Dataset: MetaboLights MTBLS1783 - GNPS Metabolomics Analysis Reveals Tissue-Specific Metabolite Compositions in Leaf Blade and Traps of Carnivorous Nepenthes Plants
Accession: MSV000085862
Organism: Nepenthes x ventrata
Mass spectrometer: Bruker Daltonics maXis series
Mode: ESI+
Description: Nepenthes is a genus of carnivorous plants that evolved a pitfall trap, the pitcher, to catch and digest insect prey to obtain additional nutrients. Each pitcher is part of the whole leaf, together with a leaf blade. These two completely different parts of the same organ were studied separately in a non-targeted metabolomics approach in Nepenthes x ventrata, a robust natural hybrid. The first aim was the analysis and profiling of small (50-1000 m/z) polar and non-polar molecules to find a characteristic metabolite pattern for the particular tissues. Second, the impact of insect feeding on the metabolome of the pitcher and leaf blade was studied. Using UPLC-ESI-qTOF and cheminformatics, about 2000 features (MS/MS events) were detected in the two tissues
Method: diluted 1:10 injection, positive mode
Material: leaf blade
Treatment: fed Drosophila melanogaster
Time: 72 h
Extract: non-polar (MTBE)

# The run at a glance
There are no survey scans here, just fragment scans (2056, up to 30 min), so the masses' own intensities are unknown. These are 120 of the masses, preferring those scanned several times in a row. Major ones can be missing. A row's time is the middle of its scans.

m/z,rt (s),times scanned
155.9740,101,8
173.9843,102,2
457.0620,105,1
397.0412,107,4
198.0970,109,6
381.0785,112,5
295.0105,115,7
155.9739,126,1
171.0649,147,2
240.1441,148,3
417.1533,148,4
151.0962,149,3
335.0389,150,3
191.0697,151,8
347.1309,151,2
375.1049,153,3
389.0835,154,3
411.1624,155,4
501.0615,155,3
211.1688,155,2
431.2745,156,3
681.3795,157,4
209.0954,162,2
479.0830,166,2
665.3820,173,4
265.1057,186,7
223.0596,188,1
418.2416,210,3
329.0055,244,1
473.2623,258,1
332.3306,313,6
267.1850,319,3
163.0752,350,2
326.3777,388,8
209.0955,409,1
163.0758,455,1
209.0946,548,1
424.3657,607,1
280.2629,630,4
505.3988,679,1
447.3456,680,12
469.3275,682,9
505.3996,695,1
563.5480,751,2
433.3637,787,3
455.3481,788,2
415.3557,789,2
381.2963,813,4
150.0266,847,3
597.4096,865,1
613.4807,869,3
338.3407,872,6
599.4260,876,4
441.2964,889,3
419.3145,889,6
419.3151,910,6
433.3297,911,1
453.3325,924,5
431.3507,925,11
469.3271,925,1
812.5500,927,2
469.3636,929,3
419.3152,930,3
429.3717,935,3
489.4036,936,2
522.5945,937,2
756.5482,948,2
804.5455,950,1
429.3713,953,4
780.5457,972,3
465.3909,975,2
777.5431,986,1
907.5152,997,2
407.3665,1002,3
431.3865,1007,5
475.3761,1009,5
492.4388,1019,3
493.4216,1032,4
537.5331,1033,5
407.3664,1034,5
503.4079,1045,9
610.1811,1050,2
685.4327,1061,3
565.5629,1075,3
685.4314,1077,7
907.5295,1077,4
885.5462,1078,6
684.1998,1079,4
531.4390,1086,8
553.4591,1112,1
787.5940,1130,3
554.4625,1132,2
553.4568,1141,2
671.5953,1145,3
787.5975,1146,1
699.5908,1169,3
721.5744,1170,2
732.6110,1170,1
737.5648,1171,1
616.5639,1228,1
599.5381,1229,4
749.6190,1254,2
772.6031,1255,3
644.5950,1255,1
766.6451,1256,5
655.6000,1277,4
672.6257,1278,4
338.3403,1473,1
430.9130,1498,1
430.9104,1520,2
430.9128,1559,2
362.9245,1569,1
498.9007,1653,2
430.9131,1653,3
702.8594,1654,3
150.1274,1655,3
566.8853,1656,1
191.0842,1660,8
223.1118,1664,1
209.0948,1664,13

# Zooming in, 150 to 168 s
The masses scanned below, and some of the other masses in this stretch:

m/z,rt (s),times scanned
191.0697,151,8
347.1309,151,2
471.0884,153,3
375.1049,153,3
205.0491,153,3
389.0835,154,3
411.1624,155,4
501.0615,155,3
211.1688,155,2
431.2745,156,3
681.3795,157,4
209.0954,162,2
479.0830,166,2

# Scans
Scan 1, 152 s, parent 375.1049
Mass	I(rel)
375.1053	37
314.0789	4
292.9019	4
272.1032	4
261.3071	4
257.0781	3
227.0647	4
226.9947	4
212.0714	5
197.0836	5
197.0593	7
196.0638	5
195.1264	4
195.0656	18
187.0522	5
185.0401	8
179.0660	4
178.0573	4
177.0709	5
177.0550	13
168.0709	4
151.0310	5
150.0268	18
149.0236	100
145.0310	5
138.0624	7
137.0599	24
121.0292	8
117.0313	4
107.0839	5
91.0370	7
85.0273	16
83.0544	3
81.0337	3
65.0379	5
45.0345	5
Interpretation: Best ion formula, uncertain: C18H16N4NaO4+. (p = 0.73).
Peak assignments: 375.1053 = C18H16N4NaO4+ precursor | 197.0593 = C13H9O2+ | 177.0550 = C10H9O3+ | 149.0236 = C8H5O3+ | 137.0599 = C8H9O2+ | 117.0313 = C6H6NaO+ | 85.0273 = C4H5O2+ | 65.0379 = C5H5+

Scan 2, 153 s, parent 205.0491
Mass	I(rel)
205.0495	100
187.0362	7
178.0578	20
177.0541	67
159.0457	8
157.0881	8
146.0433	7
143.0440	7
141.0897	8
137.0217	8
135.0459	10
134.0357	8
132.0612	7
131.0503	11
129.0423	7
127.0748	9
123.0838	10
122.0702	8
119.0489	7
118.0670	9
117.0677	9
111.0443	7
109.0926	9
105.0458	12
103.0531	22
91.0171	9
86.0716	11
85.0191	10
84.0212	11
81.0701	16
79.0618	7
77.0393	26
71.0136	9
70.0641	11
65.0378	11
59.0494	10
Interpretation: Precursor loses CO to 177.0541, C3H2O3 to 119.0489. Small ions: 143.0440 C5H7N2O3+, 122.0702 C6H8N3+, 111.0443 C6H7O2+, 81.0701 C6H9+, 65.0378 C5H5+, 59.0494 C3H7O+.

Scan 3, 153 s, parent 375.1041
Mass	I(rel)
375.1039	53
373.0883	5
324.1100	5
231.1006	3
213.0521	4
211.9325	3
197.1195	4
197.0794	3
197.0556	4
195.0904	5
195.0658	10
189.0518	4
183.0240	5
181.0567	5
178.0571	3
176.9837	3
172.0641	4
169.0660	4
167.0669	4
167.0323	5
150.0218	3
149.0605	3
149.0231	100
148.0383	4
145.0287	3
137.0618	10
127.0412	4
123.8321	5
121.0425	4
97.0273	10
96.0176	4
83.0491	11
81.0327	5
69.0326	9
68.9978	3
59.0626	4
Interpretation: Best ion formula, uncertain: C17H20NaO8+. A better scan would help confirm this. (p = 0.84).
Peak assignments: 375.1039 = C17H20NaO8+ precursor | 189.0518 = C9H10NaO3+ | 149.0231 = C8H5O3+ | 97.0273 = C5H5O2+ | 83.0491 = C5H7O+ | 81.0327 = C5H5O+ | 69.0326 = C4H5O+

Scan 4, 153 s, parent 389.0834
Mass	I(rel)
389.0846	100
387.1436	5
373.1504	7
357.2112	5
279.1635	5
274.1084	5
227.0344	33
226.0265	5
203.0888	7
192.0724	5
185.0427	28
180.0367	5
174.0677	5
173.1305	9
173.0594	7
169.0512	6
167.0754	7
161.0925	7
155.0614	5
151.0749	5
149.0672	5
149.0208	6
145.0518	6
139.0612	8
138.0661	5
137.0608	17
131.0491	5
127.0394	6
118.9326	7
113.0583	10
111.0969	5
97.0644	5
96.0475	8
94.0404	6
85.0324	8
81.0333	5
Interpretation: C17H18NaO9+; most likely C17H18O9 as [M+Na]+. No structure assigned.

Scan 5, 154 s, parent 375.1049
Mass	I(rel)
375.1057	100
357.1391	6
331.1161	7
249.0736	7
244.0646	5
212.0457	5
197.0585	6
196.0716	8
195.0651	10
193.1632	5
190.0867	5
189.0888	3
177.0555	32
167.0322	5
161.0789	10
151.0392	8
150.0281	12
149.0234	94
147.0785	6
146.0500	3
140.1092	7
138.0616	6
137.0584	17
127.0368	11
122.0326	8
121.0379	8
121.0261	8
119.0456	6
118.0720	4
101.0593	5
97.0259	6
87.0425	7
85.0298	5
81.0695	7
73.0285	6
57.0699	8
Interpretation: Best ion formula, uncertain: C17H20NaO8+. A better scan would help confirm this. (p = 0.80).
Peak assignments: 375.1057 = C17H20NaO8+ precursor | 331.1161 = C16H20NaO6+ | 249.0736 = C11H14NaO5+ | 197.0585 = C13H9O2+ | 195.0651 = C10H11O4+ | 151.0392 = C8H7O3+ | 149.0234 = C8H5O3+ | 147.0785 = C8H12NaO+ | 127.0368 = C4H8NaO3+ | 121.0261 = C5H6NaO2+ | 119.0456 = C6H8NaO+ | 101.0593 = C5H9O2+ | 97.0259 = C3H6NaO2+ | 81.0695 = C6H9+ | 73.0285 = C3H5O2+ | 57.0699 = C4H9+

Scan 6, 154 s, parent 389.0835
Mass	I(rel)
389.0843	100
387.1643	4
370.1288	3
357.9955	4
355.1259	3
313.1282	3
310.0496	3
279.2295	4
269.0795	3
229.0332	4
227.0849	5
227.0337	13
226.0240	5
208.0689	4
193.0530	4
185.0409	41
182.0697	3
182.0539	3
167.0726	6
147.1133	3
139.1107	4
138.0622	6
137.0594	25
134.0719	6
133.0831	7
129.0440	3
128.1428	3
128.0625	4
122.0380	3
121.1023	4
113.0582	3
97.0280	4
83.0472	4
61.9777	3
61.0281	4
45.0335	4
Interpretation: Best ion formula, uncertain: C17H18NaO9+. (p = 0.59).
Possible structures for C17H18O9 [M+Na]+ (probability): Psoralenoside, O=C(O)C=Cc1cc2ccoc2cc1OC1OC(CO)C(O)C(O)C1O, p=0.07 | O=C(O)c1cc(OC2OC(CO)C(O)C(O)C2O)c2ccccc2c1O, p=0.06 | not listed, p=0.87
Peak assignments: 389.0843 = C17H18NaO9+ precursor | 269.0795 = C16H13O4+ | 229.0332 = C9H9O7+ | 227.0337 = C13H7O4+ | 226.0240 = C11H7NaO4+• | 185.0409 = C6H10NaO5+ | 139.1107 = C9H15O+ | 137.0594 = C8H9O2+ | 134.0719 = C9H10O+• | 97.0280 = C5H5O2+ | 83.0472 = C3H8NaO+ | 61.0281 = C2H5O2+ | 45.0335 = C2H5O+

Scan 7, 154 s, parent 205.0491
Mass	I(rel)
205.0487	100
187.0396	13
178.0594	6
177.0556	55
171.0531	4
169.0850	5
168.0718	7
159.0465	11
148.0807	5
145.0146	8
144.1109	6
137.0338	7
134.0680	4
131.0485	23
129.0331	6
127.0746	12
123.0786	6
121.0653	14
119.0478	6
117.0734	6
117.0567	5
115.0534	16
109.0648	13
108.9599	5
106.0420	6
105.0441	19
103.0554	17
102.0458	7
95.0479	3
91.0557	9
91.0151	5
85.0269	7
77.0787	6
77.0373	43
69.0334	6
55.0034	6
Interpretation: Composition C11H9O4+; not identified further. Possibly formed in the source.

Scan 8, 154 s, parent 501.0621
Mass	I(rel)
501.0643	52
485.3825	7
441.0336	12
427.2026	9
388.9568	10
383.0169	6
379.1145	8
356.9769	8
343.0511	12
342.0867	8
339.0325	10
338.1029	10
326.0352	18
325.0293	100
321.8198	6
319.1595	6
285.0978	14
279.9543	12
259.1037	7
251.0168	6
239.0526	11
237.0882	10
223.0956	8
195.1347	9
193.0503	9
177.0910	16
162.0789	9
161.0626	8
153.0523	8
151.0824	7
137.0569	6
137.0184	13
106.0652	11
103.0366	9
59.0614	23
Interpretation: Composition C21H18NaO13+; not identified further. A better scan would help confirm this.

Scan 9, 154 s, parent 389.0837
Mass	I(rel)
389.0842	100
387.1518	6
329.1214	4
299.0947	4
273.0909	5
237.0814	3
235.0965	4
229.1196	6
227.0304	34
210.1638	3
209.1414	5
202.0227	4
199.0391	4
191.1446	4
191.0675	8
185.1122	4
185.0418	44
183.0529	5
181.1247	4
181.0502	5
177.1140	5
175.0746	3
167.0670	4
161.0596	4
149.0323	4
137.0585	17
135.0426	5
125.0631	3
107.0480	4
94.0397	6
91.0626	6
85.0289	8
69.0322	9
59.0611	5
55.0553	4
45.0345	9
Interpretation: C17H18NaO9+; most likely C17H18O9 as [M+Na]+. No structure assigned. (p = 0.79).
Peak assignments: 389.0842 = C17H18NaO9+ precursor | 235.0965 = C13H15O4+ | 227.0304 = C11H8NaO4+ | 202.0227 = C9H7NaO4+• | 199.0391 = C12H7O3+ | 191.0675 = C9H12NaO3+ | 185.0418 = C6H10NaO5+ | 175.0746 = C11H11O2+ | 167.0670 = C7H12NaO3+ | 161.0596 = C10H9O2+ | 137.0585 = C8H9O2+ | 107.0480 = C7H7O+ | 85.0289 = C4H5O2+

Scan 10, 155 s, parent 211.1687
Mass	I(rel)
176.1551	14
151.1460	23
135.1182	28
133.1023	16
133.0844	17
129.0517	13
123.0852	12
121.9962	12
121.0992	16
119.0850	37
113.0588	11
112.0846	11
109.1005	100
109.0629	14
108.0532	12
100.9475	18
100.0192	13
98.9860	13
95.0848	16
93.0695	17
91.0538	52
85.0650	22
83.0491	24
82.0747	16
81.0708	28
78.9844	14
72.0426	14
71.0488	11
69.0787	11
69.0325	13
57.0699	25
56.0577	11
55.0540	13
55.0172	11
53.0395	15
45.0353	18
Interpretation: Composition C13H23O2+; not identified further.

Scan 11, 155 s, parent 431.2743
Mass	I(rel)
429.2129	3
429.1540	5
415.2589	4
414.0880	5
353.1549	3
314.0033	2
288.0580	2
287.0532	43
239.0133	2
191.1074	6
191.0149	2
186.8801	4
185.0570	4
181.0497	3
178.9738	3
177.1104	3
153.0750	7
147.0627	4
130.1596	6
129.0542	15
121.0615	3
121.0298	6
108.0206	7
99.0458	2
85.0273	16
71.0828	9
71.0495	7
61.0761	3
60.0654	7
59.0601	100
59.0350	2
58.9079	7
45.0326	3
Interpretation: Small ions: 71.0495 C4H7O+, 59.0601 C2H7N2+.

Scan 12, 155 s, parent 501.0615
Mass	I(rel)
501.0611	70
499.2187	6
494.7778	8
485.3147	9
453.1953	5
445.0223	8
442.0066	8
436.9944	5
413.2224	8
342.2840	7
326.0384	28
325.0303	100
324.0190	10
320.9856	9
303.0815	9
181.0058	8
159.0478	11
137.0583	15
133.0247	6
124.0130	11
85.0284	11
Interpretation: C21H18NaO13+; most likely C21H18O13 as [M+Na]+. No structure assigned. (p = 0.86).
Possible structures for C21H18O13 [M+Na]+ (probability): Quercetin-3-O-glucuronide, O=C(O)C1OC(Oc2c(-c3ccc(O)c(O)c3)oc3cc(O)cc(O)c3c2=O)C(O)C(O)C1O, p=0.06 | O=C(O)C1OC(Oc2c(O)cc(O)c3c(=O)c(O)c(-c4ccc(O)cc4)oc23)C(O)C(O)C1O, p=0.04 | O=C(O)C1OC(Oc2cc(O)cc3oc(-c4ccc(O)c(O)c4)c(O)c(=O)c23)C(O)C(O)C1O, p=0.03 | not listed, p=0.87
Peak assignments: 501.0611 = C21H18NaO13+ precursor | 326.0384 = C15H11NaO7+• | 325.0303 = C15H10NaO7+ | 85.0284 = C4H5O2+

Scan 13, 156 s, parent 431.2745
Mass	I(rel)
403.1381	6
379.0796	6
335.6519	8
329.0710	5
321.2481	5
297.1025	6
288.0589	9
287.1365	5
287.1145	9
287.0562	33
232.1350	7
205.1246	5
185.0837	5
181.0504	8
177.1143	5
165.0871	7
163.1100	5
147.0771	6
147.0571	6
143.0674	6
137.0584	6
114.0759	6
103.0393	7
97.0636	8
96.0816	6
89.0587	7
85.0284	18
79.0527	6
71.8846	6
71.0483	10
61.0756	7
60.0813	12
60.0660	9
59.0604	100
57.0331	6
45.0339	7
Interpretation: Small ions: 103.0393 C4H7O3+, 89.0587 C4H9O2+, 85.0284 C4H5O2+, 61.0756 C2H9N2+, 60.0813 C3H10N+, 59.0604 C2H7N2+, 57.0331 C3H5O+, 45.0339 C2H5O+. Commonly read as 85.0284 (the acylcarnitine marker), though other structures fit.

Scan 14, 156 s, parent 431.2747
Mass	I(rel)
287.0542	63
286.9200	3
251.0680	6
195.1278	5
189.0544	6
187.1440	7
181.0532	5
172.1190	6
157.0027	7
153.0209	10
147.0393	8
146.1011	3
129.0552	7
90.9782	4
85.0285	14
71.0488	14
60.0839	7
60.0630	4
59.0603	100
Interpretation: Small ions: 129.0552 C6H9O3+, 85.0285 C4H5O2+, 59.0603 C2H7N2+.

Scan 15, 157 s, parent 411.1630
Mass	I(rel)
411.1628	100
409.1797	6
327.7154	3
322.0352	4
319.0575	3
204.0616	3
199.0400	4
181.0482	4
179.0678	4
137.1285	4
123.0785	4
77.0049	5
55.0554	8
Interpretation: Best ion formula, uncertain: C20H27O9+. This ion alone may not settle the call.

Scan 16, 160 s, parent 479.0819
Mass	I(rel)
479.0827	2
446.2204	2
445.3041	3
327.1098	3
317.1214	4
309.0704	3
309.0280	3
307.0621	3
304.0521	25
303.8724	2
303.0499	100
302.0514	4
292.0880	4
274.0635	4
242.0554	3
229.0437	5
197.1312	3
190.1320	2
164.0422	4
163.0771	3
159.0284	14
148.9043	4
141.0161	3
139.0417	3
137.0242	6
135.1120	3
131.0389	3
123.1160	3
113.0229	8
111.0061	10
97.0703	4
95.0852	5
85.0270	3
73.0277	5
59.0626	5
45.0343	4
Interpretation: Likely Quercetin-3-O-glucuronide, O=C(O)C1OC(Oc2c(-c3ccc(O)c(O)c3)oc3cc(O)cc(O)c3c2=O)C(O)C(O)C1O or a close isomer (C21H18O13, [M+H]+). (p = 0.72). Class: Flavonoids. A better scan would help confirm this.
Peak assignments: 479.0827 = C21H19O13+ precursor | 303.0499 = C15H11O7+ | 159.0284 = C6H7O5+ | 113.0229 = C5H5O3+ | 95.0852 = C7H11+ | 73.0277 = C3H5O2+

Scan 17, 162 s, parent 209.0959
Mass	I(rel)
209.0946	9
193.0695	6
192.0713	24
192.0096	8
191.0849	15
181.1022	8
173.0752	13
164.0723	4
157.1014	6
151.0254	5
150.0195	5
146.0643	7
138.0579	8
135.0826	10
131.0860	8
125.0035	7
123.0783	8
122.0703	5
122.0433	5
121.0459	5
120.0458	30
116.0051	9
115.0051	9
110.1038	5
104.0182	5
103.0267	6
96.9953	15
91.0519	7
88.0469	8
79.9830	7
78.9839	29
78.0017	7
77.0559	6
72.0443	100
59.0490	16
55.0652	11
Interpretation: Best ion formula, uncertain: C7H17N2O3S+. A better scan would help confirm this. (p = 0.71).
Peak assignments: 209.0946 = C7H17N2O3S+ precursor | 191.0849 = C7H15N2O2S+ | 138.0579 = C4H12NO2S+ | 135.0826 = C6H15OS+ | 96.9953 = CH5O3S+ | 78.9839 = CH3O2S+ | 72.0443 = C3H6NO+ | 59.0490 = C3H7O+

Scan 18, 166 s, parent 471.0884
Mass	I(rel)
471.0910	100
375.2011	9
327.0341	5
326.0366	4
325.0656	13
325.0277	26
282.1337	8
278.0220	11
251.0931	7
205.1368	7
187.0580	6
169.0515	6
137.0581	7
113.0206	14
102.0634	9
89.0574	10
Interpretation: Best ion formula, uncertain: C21H20NaO11+. A better scan would help confirm this.

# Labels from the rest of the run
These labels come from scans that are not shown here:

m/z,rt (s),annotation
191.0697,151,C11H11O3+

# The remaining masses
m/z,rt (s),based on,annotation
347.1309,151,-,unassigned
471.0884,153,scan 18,tentatively C21H20NaO11+
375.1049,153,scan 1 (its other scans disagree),tentatively C18H16N4NaO4+
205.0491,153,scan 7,probably C11H9O4+
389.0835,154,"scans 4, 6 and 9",probably C17H18O9 [M+Na]+
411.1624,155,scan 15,tentatively C20H27O9+
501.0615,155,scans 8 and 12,probably C21H18O13 [M+Na]+
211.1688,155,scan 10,probably C13H23O2+
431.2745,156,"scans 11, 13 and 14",unassigned
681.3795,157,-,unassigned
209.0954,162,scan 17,tentatively C7H17N2O3S+
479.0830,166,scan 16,"likely Quercetin-3-O-glucuronide or an isomer, C21H18O13 [M+H]+"